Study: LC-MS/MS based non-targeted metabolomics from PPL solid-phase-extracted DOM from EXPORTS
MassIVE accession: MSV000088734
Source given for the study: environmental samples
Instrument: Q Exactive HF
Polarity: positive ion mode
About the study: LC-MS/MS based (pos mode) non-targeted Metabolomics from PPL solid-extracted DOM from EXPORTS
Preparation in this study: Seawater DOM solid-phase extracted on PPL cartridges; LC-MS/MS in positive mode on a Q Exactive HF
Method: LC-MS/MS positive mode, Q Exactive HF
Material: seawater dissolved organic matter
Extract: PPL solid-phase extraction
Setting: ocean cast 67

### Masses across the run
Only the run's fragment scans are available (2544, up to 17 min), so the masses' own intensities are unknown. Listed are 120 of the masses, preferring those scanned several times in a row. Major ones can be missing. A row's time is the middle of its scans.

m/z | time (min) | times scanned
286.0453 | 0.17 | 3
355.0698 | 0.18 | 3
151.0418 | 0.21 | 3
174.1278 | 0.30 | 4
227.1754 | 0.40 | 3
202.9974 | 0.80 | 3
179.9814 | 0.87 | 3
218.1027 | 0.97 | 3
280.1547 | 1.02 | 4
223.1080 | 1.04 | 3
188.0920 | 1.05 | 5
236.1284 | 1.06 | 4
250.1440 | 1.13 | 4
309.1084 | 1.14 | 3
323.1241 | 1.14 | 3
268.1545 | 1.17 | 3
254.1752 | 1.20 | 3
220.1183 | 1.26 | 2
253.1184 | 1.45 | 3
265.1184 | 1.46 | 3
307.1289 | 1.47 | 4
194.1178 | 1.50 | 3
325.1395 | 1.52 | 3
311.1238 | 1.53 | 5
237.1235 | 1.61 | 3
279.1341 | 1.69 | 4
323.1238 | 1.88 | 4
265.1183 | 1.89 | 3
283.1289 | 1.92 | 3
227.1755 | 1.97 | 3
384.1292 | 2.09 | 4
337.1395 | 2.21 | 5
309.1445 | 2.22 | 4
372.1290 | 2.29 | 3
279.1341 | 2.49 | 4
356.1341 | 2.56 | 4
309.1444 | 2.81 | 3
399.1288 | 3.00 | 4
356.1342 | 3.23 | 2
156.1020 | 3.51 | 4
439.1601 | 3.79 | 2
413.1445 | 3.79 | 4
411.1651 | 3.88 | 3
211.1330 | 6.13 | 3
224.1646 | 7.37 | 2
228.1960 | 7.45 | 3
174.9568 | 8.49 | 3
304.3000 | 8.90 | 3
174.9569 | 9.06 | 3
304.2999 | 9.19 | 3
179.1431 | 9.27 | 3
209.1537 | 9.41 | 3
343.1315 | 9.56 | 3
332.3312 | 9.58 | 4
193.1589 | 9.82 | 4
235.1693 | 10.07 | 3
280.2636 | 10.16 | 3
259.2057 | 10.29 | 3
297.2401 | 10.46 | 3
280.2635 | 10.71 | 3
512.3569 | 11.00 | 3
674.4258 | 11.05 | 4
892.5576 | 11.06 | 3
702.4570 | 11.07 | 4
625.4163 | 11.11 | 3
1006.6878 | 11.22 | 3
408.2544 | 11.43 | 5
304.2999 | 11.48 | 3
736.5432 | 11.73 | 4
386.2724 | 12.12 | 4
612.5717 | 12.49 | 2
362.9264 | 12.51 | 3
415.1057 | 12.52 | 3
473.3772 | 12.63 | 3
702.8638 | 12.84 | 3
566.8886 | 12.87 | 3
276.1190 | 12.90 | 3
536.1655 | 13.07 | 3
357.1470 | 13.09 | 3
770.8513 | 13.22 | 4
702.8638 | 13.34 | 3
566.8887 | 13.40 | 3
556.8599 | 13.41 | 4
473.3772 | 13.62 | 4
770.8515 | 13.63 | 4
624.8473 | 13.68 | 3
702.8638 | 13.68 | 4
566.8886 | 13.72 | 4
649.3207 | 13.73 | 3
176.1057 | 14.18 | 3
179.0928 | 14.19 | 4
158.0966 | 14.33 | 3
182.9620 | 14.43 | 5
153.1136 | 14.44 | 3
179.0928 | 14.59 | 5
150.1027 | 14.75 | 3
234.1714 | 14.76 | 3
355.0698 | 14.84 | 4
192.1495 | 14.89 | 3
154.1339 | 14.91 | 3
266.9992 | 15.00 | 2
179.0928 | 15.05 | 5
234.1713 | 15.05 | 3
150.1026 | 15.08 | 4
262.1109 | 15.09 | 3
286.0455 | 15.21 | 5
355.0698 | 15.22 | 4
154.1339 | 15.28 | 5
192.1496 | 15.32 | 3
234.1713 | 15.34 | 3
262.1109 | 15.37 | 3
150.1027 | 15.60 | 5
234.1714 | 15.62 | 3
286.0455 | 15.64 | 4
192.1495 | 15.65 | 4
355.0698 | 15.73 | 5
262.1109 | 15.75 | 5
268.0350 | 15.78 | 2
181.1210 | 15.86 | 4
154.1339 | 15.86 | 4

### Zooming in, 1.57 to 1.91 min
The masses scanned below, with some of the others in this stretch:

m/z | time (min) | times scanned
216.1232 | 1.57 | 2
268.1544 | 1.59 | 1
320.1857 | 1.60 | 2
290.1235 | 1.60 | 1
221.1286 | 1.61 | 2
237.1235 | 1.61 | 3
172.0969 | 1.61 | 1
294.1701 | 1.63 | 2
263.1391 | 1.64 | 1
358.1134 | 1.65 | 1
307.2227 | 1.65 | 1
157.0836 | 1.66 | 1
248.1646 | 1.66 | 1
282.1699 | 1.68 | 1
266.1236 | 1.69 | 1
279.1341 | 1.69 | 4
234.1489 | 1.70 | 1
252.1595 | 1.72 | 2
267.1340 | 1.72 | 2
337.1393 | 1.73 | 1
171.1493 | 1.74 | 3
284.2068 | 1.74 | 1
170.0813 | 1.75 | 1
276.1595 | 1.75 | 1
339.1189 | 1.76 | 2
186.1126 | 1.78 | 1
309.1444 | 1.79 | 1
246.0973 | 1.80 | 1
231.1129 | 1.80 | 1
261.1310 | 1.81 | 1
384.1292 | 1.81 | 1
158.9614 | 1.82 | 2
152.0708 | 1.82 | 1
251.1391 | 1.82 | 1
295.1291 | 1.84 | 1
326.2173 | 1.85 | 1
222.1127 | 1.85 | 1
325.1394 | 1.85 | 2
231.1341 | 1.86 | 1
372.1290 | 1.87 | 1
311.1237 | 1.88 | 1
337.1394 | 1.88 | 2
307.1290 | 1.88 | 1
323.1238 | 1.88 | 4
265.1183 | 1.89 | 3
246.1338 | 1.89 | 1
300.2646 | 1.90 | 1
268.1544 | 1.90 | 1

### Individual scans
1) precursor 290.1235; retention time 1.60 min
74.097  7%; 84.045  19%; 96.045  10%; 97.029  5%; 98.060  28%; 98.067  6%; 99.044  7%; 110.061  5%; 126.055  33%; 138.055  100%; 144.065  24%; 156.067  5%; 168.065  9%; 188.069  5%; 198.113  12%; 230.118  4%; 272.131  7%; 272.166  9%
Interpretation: Ion formula C12H20NO7+; adduct and structure open. (p = 1.00). Likely class: Organooxygen compounds.
Assigned peaks:
  198.113 = C10H16NO3+ loss of C2H4O4
  168.065 = C8H10NO3+ loss of C4H10O4
  156.067 = C7H10NO3+ loss of C5H10O4
  144.065 = C6H10NO3+ loss of C6H10O4
  138.055 = C7H8NO2+ loss of C5H12O5
  126.055 = C6H8NO2+ loss of C6H12O5
  110.061 = C6H8NO+ loss of C6H12O6
  99.044 = C5H7O2+ loss of C7H13NO5
  98.060 = C5H8NO+ loss of C7H12O6
  97.029 = C5H5O2+ loss of C7H15NO5
  96.045 = C5H6NO+ loss of C7H14O6
  84.045 = C4H6NO+
  74.097 = C4H12N+
Structure candidates for C12H19NO7 [M+H]+, most likely first:
  C=C(C)C(=O)OC1OC(CO)C(O)C(O)C1NC(C)=O (0.13)
  CC(=O)N(C(=O)C1CC1)C1C(O)OC(CO)C(O)C1O (in silico) (0.04)
  C=C(C)C(=O)OCC1OC(O)C(NC(C)=O)C(O)C1O (0.03)
  none of these (0.80)

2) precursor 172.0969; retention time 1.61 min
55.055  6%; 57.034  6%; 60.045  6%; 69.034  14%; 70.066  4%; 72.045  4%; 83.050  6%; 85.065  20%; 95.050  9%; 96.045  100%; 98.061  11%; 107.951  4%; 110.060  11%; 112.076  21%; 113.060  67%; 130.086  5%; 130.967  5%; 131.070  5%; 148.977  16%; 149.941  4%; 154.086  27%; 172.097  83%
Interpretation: Ion formula C8H14NO3+; adduct and structure open. (p = 0.99).
Assigned peaks:
  172.097 = C8H14NO3+ (precursor)
  154.086 = C8H12NO2+ loss of H2O
  131.070 = C6H11O3+ loss of C2H3N
  130.086 = C6H12NO2+ loss of C2H2O
  113.060 = C6H9O2+ loss of C2H5NO
  112.076 = C6H10NO+ loss of C2H4O2
  110.060 = C6H8NO+ loss of C2H6O2
  98.061 = C5H8NO+ loss of C3H6O2
  96.045 = C5H6NO+ loss of C3H8O2
  95.050 = C6H7O+ loss of C2H7NO2
  85.065 = C5H9O+ loss of C3H5NO2
  83.050 = C5H7O+ loss of C3H7NO2
  72.045 = C3H6NO+ loss of C5H8O2
  70.066 = C4H8N+ loss of C4H6O3
  69.034 = C4H5O+ loss of C4H9NO2
  60.045 = C2H6NO+ loss of C6H8O2
  57.034 = C3H5O+ loss of C5H9NO2
  55.055 = C4H7+ loss of C4H7NO3

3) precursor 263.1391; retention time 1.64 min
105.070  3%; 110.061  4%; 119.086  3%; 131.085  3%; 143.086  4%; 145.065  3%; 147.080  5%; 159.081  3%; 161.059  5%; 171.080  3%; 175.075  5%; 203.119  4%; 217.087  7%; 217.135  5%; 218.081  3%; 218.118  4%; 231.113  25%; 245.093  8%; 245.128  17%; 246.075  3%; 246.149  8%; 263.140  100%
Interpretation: Ion formula C14H19N2O3+; adduct and structure open. (p = 0.98).
Assigned peaks:
  263.140 = C14H19N2O3+ (precursor)
  245.128 = C14H17N2O2+ loss of H2O
  231.113 = C13H15N2O2+ loss of CH4O
  218.118 = C13H16NO2+ loss of CH3NO
  218.081 = C12H12NO3+ loss of C2H7N
  217.135 = C13H17N2O+ loss of CH2O2
  217.087 = C13H13O3+ loss of CH6N2
  203.119 = C12H15N2O+ loss of C2H4O2
  171.080 = C12H11O+ loss of C2H8N2O2
  161.059 = C10H9O2+ loss of C4H10N2O
  159.081 = C11H11O+ loss of C3H8N2O2
  147.080 = C10H11O+ loss of C4H8N2O2
  145.065 = C10H9O+ loss of C4H10N2O2
  143.086 = C11H11+ loss of C3H8N2O3
  131.085 = C10H11+ loss of C4H8N2O3
  119.086 = C9H11+ loss of C5H8N2O3
  110.061 = C6H8NO+ loss of C8H11NO2
  105.070 = C8H9+ loss of C6H10N2O3

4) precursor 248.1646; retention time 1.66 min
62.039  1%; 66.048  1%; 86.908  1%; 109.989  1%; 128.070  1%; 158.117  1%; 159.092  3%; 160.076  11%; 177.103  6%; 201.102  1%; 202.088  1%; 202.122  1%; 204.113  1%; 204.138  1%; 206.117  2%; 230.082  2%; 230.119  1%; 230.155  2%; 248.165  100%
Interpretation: Ion formula C15H22NO2+; adduct and structure open. (p = 0.96).
Assigned peaks:
  248.165 = C15H22NO2+ (precursor)
  230.155 = C15H20NO+ loss of H2O
  206.117 = C12H16NO2+ loss of C3H6
  160.076 = C10H10NO+ loss of C5H12O
  128.070 = C6H10NO2+ loss of C9H12
Structure candidates for C15H21NO2 [M+H]+, most likely first:
  Ketobemidone, CCC(=O)C1(c2cccc(O)c2)CCN(C)CC1 (0.18)
  Naxagolide, CCCN1CCOC2c3cc(O)ccc3CCC21 (0.03)
  none of these (0.79)

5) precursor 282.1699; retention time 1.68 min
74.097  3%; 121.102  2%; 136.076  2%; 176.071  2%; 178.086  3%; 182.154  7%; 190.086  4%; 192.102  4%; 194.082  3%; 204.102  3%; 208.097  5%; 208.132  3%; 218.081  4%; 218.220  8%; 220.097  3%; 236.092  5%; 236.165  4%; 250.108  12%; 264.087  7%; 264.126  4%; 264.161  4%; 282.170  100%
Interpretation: Best ion formula, uncertain: C15H24NO4+.

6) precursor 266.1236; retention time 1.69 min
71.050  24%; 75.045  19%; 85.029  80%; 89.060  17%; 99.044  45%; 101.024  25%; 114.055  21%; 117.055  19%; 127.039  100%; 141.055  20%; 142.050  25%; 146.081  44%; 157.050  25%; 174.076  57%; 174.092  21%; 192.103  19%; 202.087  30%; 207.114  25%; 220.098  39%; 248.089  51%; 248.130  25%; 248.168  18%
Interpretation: Best ion formula, uncertain: C10H20NO7+. The call may need more than this one scan. (p = 0.60).
Assigned peaks:
  174.076 = C7H12NO4+ loss of C3H8O3
  157.050 = C7H9O4+
  141.055 = C7H9O3+
  127.039 = C6H7O3+
  117.055 = C5H9O3+ loss of C5H11NO4
  101.024 = C4H5O3+ loss of C6H15NO4
  99.044 = C5H7O2+ loss of C5H13NO5
  89.060 = C4H9O2+ loss of C6H11NO5
  85.029 = C4H5O2+ loss of C6H15NO5
  75.045 = C3H7O2+ loss of C7H13NO5
  71.050 = C4H7O+ loss of C6H13NO6

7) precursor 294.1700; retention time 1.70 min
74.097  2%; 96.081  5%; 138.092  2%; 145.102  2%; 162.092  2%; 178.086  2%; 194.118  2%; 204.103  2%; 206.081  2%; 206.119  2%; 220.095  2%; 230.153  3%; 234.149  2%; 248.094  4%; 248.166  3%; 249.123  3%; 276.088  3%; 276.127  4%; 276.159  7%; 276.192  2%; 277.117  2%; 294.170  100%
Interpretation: Ion formula C16H24NO4+; adduct and structure open.

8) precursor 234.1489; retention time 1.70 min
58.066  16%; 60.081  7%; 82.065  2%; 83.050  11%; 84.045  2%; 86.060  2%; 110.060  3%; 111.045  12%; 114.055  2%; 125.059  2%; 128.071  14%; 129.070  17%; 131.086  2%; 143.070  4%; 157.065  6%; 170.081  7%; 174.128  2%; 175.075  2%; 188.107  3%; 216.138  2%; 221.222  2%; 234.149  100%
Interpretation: Ion formula C14H20NO2+; adduct and structure open. (p = 0.97).
Assigned peaks:
  234.149 = C14H20NO2+ (precursor)
  188.107 = C12H14NO+ loss of C2H6O
  174.128 = C12H16N+ loss of C2H4O2
  157.065 = C11H9O+
  131.086 = C10H11+ loss of C4H9NO2
  129.070 = C10H9+ loss of C4H11NO2
  128.071 = C6H10NO2+ loss of C8H10
  125.059 = C7H9O2+ loss of C7H11N
  114.055 = C5H8NO2+ loss of C9H12
  111.045 = C6H7O2+ loss of C8H13N
  110.060 = C6H8NO+ loss of C8H12O
  86.060 = C4H8NO+ loss of C10H12O
  84.045 = C4H6NO+ loss of C10H14O
  83.050 = C5H7O+ loss of C9H13NO
  82.065 = C5H8N+ loss of C9H12O2
  60.081 = C3H10N+ loss of C11H10O2
  58.066 = C3H8N+ loss of C11H12O2

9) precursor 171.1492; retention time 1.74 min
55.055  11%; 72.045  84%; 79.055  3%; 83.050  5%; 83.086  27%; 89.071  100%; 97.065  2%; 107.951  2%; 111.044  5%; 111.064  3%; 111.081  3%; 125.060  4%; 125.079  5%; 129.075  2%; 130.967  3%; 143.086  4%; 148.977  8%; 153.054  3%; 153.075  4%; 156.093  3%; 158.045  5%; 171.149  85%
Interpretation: Ion C9H19N2O+, likely [M+H]+ of C9H18N2O; structure open. (p = 0.93).
Assigned peaks:
  171.149 = C9H19N2O+ (precursor)
  89.071 = C3H9N2O+ loss of C6H10
  83.086 = C6H11+ loss of C3H8N2O
  83.050 = C5H7O+ loss of C4H12N2
  72.045 = C3H6NO+ loss of C6H13N
  55.055 = C4H7+ loss of C5H12N2O
Structure candidates for C9H18N2O [M+H]+, most likely first:
  3-Cyclohexyl-1,1-dimethylurea, CN(C)C(=O)NC1CCCCC1 (0.43)
  none of these (0.57)

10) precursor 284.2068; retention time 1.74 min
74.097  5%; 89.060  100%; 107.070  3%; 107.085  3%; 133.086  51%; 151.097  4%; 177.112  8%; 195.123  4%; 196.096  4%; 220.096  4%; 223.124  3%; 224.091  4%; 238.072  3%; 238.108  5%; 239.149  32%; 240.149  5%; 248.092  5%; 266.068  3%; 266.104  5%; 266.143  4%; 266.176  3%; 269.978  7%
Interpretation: Ion C12H30NO6+, likely [M+NH4]+ of C12H26O6; structure open. (p = 0.90). Likely class: Organooxygen compounds.
Assigned peaks:
  239.149 = C10H23O6+ loss of C2H7N
  133.086 = C6H13O3+
  89.060 = C4H9O2+
Structure candidates for C12H26O6 [M+NH4]+, most likely first:
  3,6,9,12,15-Pentaoxaheptadecan-1-ol, CCOCCOCCOCCOCCOCCO (0.41)
  none of these (0.59)

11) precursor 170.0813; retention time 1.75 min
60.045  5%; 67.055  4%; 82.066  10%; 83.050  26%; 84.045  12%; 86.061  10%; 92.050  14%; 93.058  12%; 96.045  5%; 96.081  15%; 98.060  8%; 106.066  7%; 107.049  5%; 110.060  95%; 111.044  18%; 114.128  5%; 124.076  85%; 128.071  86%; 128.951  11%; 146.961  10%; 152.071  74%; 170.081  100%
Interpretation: Ion formula C8H12NO3+; adduct and structure open. (p = 0.99).
Assigned peaks:
  170.081 = C8H12NO3+ (precursor)
  152.071 = C8H10NO2+ loss of H2O
  128.071 = C6H10NO2+ loss of C2H2O
  124.076 = C7H10NO+ loss of CH2O2
  111.044 = C6H7O2+ loss of C2H5NO
  110.060 = C6H8NO+ loss of C2H4O2
  107.049 = C7H7O+ loss of CH5NO2
  106.066 = C7H8N+ loss of CH2O2 + H2O
  98.060 = C5H8NO+ loss of C3H4O2
  96.081 = C6H10N+ loss of C2H2O3
  96.045 = C5H6NO+ loss of C3H6O2
  93.058 = C6H7N+•
  92.050 = C6H6N+ loss of C2H6O3
  86.061 = C4H8NO+ loss of C4H4O2
  84.045 = C4H6NO+ loss of C4H6O2
  83.050 = C5H7O+ loss of C3H5NO2
  82.066 = C5H8N+ loss of C3H4O3
  67.055 = C5H7+ loss of C3H5NO3
  60.045 = C2H6NO+ loss of C6H6O2

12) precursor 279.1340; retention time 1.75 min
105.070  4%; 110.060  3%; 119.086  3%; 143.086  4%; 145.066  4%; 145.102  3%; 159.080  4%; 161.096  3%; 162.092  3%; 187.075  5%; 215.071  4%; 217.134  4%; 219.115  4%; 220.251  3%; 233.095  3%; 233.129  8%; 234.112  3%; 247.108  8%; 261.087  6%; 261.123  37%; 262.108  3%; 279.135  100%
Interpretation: Best ion formula, uncertain: C14H19N2O4+. (p = 0.76).
Assigned peaks:
  279.135 = C14H19N2O4+ (precursor)
  262.108 = C14H16NO4+ loss of NH3
  261.123 = C14H17N2O3+ loss of H2O
  247.108 = C13H15N2O3+ loss of CH4O
  234.112 = C13H16NO3+ loss of CH3NO
  233.129 = C13H17N2O2+ loss of CH2O2
  217.134 = C13H17N2O+ loss of CH2O3
  215.071 = C13H11O3+
  187.075 = C12H11O2+ loss of C2H8N2O2
  162.092 = C10H12NO+ loss of C4H7NO3
  161.096 = C11H13O+ loss of C3H6N2O3
  159.080 = C11H11O+ loss of C3H8N2O3
  145.102 = C11H13+ loss of C3H6N2O4
  145.066 = C10H9O+ loss of C4H10N2O3
  143.086 = C11H11+ loss of C3H8N2O4
  119.086 = C9H11+ loss of C5H8N2O4
  110.060 = C6H8NO+ loss of C8H11NO3
  105.070 = C8H9+ loss of C6H10N2O4

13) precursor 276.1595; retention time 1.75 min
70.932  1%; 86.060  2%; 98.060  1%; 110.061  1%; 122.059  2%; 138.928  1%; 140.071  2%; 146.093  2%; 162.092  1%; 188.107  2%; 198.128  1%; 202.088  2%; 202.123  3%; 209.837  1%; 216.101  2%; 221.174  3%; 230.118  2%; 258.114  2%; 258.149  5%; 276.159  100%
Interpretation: Ion formula C16H22NO3+; adduct and structure open. (p = 0.98).
Assigned peaks:
  276.159 = C16H22NO3+ (precursor)
  258.149 = C16H20NO2+ loss of H2O
  230.118 = C14H16NO2+ loss of C2H6O
  202.123 = C13H16NO+ loss of C3H6O2
  198.128 = C14H16N+ loss of C2H6O3
  188.107 = C12H14NO+ loss of C4H8O2
  162.092 = C10H12NO+ loss of C6H10O2
  140.071 = C7H10NO2+ loss of C9H12O
  110.061 = C6H8NO+ loss of C10H14O2
  98.060 = C5H8NO+ loss of C11H14O2
  86.060 = C4H8NO+ loss of C12H14O2
Structure candidates for C16H21NO3 [M+H]+, most likely first:
  Annotine, CC12CC34C5CCCN3CC=CC4(O)C1CC5OC2=O (0.26)
  CCCN1CCCc2ccc(C(=O)CCC(=O)O)cc21 (0.05)
  7-(diethylamino)-4-(3-hydroxypropyl)chromen-2-one, CCN(CC)c1ccc2c(CCCO)cc(=O)oc2c1 (0.03)
  none of these (0.66)

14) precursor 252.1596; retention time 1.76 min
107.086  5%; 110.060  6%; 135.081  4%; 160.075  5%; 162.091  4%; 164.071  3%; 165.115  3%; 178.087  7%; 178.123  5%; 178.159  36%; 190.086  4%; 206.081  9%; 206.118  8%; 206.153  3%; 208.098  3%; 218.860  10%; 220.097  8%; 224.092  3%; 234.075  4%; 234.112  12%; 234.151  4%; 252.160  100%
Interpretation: Best ion formula, uncertain: C14H22NO3+. (p = 0.82).
Assigned peaks:
  252.160 = C14H22NO3+ (precursor)
  234.151 = C14H20NO2+ loss of H2O
  208.098 = C11H14NO3+ loss of C3H8
  206.118 = C12H16NO2+ loss of C2H6O
  178.159 = C12H20N+ loss of C2H2O3
  178.123 = C11H16NO+ loss of C3H6O2
  178.087 = C10H12NO2+ loss of C4H10O
  164.071 = C9H10NO2+ loss of C5H12O
  135.081 = C9H11O+ loss of C5H11NO2
  110.060 = C6H8NO+ loss of C8H14O2
  107.086 = C8H11+ loss of C6H11NO3

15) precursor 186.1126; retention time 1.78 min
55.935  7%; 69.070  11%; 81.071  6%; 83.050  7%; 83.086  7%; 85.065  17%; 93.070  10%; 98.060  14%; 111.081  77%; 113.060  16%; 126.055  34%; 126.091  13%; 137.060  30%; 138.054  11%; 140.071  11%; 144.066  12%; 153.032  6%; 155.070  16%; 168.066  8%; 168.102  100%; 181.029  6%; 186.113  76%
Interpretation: Ion formula C9H16NO3+; adduct and structure open. (p = 1.00).
Assigned peaks:
  186.113 = C9H16NO3+ (precursor)
  168.102 = C9H14NO2+ loss of H2O
  144.066 = C6H10NO3+ loss of C3H6
  140.071 = C7H10NO2+ loss of C2H6O
  137.060 = C8H9O2+
  126.091 = C7H12NO+ loss of C2H4O2
  126.055 = C6H8NO2+ loss of C3H8O
  113.060 = C6H9O2+ loss of C3H7NO
  111.081 = C7H11O+ loss of C2H5NO2
  98.060 = C5H8NO+ loss of C4H8O2
  93.070 = C7H9+ loss of C2H7NO3
  85.065 = C5H9O+ loss of C4H7NO2
  83.086 = C6H11+ loss of C3H5NO3
  83.050 = C5H7O+ loss of C4H9NO2
  81.071 = C6H9+ loss of C3H7NO3
  69.070 = C5H9+ loss of C4H7NO3

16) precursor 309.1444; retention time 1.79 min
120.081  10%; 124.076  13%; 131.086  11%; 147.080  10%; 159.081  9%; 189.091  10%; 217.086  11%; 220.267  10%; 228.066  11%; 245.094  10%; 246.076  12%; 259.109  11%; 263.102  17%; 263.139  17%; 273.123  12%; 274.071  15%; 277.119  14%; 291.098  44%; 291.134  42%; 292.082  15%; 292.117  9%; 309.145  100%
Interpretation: Best ion formula, uncertain: C15H21N2O5+. (p = 0.60).
Assigned peaks:
  309.145 = C15H21N2O5+ (precursor)
  277.119 = C14H17N2O4+ loss of CH4O
  263.139 = C14H19N2O3+ loss of CH2O2
  259.109 = C14H15N2O3+
  246.076 = C13H12NO4+
  245.094 = C13H13N2O3+
  228.066 = C13H10NO3+
  217.086 = C13H13O3+ loss of C2H8N2O2
  189.091 = C12H13O2+ loss of C3H8N2O3
  159.081 = C11H11O+ loss of C4H10N2O4
  147.080 = C10H11O+ loss of C5H10N2O4
  131.086 = C10H11+ loss of C5H10N2O5
  124.076 = C7H10NO+ loss of C8H11NO4
  120.081 = C8H10N+ loss of C7H11NO5

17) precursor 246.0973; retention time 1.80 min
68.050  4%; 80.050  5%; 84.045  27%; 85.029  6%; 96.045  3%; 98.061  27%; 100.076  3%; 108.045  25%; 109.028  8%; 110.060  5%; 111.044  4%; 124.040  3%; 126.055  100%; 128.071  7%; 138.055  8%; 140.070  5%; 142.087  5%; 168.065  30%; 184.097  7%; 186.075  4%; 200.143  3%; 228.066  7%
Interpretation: Ion formula C10H16NO6+; adduct and structure open. (p = 1.00). Likely class: Organooxygen compounds.
Assigned peaks:
  184.097 = C9H14NO3+ loss of CH2O3
  168.065 = C8H10NO3+ loss of C2H6O3
  142.087 = C7H12NO2+ loss of C3H4O4
  140.070 = C7H10NO2+ loss of C3H6O4
  138.055 = C7H8NO2+ loss of C3H8O4
  128.071 = C6H10NO2+ loss of C4H6O4
  126.055 = C6H8NO2+ loss of C4H8O4
  110.060 = C6H8NO+ loss of C4H8O5
  109.028 = C6H5O2+ loss of C4H11NO4
  108.045 = C6H6NO+ loss of C4H10O5
  98.061 = C5H8NO+ loss of C5H8O5
  85.029 = C4H5O2+ loss of C6H11NO4
  84.045 = C4H6NO+ loss of C6H10O5
  80.050 = C5H6N+ loss of C5H10O6

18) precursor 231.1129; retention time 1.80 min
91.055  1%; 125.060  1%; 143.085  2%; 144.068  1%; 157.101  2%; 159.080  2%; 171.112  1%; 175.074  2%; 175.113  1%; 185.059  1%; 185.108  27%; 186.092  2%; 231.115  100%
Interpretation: Ion C13H15N2O2+, likely [M+H]+ of C13H14N2O2; structure open. (p = 0.72).
Assigned peaks:
  231.115 = C13H15N2O2+ (precursor)
  186.092 = C12H12NO+ loss of CH3NO
  185.108 = C12H13N2+ loss of CH2O2
  175.113 = C12H15O+ loss of CN2O
  159.080 = C11H11O+ loss of C2H4N2O
  157.101 = C12H13+ loss of CH2N2O2
  143.085 = C11H11+ loss of C2H4N2O2
  91.055 = C7H7+ loss of C6H8N2O2

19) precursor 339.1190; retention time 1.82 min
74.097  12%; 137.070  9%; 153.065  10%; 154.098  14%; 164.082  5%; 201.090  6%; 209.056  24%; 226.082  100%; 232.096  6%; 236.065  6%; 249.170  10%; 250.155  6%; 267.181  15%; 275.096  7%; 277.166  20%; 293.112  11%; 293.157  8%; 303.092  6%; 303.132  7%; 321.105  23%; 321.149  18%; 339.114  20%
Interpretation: Best ion formula, uncertain: C15H19N2O7+. A better scan would help confirm this.

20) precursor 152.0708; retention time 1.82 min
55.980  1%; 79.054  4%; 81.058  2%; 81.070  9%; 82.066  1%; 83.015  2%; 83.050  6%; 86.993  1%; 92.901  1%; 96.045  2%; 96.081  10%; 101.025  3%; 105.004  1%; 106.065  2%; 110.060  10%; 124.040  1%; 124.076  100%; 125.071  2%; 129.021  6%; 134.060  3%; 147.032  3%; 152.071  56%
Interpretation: Ion formula C8H10NO2+; adduct and structure open. (p = 1.00).
Assigned peaks:
  152.071 = C8H10NO2+ (precursor)
  124.076 = C7H10NO+ loss of CO
  110.060 = C6H8NO+ loss of C2H2O
  96.081 = C6H10N+ loss of C2O2
  83.050 = C5H7O+ loss of C3H3NO
  81.070 = C6H9+ loss of C2HNO2

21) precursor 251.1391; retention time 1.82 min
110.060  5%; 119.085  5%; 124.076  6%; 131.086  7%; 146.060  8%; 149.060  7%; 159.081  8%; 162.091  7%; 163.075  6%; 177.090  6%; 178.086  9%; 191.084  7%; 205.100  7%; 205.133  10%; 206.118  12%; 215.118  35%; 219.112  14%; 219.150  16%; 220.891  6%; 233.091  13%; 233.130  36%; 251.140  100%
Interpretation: Ion formula C13H19N2O3+; adduct and structure open. (p = 0.99).
Assigned peaks:
  251.140 = C13H19N2O3+ (precursor)
  233.130 = C13H17N2O2+ loss of H2O
  215.118 = C13H15N2O+ loss of 2 H2O
  206.118 = C12H16NO2+ loss of CH3NO
  178.086 = C10H12NO2+ loss of C3H7NO
  163.075 = C10H11O2+ loss of C3H8N2O
  162.091 = C10H12NO+ loss of C3H7NO2
  159.081 = C11H11O+ loss of C2H8N2O2
  149.060 = C9H9O2+ loss of C4H10N2O
  146.060 = C9H8NO+ loss of C4H11NO2
  131.086 = C10H11+ loss of C3H8N2O3
  124.076 = C7H10NO+ loss of C6H9NO2
  119.085 = C9H11+ loss of C4H8N2O3
  110.060 = C6H8NO+ loss of C7H11NO2
Structure candidates for C13H18N2O3 [M+H]+, most likely first:
  Cladosin C (major tautomer), CC(C)=C1NC(=O)C(C(=N)C=CCC(C)O)=C1O (0.10)
  none of these (0.90)

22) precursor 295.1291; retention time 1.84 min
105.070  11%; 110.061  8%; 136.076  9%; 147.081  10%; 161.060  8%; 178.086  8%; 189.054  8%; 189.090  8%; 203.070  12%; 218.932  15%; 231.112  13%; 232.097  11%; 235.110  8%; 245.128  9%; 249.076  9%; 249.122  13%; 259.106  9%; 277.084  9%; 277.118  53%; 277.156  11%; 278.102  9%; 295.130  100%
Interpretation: Ion C14H19N2O5+, likely [M+H]+ of C14H18N2O5; structure open. (p = 0.87).
Assigned peaks:
  295.130 = C14H19N2O5+ (precursor)
  277.118 = C14H17N2O4+ loss of H2O
  249.076 = C13H13O5+ loss of CH6N2
  203.070 = C12H11O3+ loss of C2H8N2O2
  178.086 = C10H12NO2+ loss of C4H7NO3
  161.060 = C10H9O2+ loss of C4H10N2O3
  147.081 = C10H11O+ loss of C4H8N2O4
  136.076 = C8H10NO+ loss of C6H9NO4
  110.061 = C6H8NO+ loss of C8H11NO4
  105.070 = C8H9+ loss of C6H10N2O5

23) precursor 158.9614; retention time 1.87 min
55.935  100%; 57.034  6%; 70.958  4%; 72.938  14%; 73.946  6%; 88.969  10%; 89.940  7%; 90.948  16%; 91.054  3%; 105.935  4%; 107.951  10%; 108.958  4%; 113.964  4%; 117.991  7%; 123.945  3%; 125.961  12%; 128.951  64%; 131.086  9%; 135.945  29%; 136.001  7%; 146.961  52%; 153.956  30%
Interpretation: Likely salt cluster ion. (p = 0.80)

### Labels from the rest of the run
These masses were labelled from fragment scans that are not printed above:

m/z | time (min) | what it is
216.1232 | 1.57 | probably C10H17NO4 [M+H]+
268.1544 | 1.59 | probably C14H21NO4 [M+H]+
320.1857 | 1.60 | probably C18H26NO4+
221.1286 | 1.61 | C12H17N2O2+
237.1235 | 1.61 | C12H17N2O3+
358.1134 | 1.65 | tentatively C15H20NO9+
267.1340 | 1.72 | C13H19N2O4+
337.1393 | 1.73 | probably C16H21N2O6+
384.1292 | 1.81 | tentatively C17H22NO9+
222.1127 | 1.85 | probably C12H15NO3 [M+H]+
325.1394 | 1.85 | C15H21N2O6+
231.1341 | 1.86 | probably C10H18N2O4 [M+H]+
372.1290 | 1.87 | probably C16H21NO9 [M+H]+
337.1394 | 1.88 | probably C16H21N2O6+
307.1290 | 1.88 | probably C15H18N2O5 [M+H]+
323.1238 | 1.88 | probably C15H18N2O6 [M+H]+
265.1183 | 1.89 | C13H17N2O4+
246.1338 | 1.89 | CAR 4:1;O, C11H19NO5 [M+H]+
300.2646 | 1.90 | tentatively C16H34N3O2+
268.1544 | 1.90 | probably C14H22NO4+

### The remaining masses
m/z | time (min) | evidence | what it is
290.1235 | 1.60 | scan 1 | C12H20NO7+
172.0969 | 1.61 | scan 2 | C8H14NO3+
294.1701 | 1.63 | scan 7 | probably C16H24NO4+
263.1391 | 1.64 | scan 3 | C14H19N2O3+
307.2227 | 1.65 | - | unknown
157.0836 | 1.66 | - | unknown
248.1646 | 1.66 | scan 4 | C15H22NO2+
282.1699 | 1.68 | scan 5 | tentatively C15H24NO4+
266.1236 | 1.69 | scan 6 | tentatively C10H20NO7+
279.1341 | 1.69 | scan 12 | tentatively C14H19N2O4+
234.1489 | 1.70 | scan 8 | C14H20NO2+
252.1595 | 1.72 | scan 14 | tentatively C14H22NO3+
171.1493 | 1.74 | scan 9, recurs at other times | probably C9H18N2O [M+H]+ (perhaps background, or a peak's tail)
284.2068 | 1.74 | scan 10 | probably C12H26O6 [M+NH4]+, in a PEG-type series, so probably a contaminant
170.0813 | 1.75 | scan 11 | C8H12NO3+
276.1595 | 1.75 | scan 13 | C16H22NO3+
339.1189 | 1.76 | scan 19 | tentatively C15H19N2O7+
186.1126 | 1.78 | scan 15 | C9H16NO3+
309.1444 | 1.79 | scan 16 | tentatively C15H21N2O5+
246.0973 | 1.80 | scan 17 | C10H16NO6+
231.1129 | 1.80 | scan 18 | probably C13H14N2O2 [M+H]+
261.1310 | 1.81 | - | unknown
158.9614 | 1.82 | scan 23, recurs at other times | probably a salt cluster ion (perhaps background, or a peak's tail)
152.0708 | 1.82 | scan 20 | C8H10NO2+
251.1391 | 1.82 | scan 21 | C13H19N2O3+
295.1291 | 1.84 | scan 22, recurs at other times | probably C14H18N2O5 [M+H]+ (perhaps background, or a peak's tail)
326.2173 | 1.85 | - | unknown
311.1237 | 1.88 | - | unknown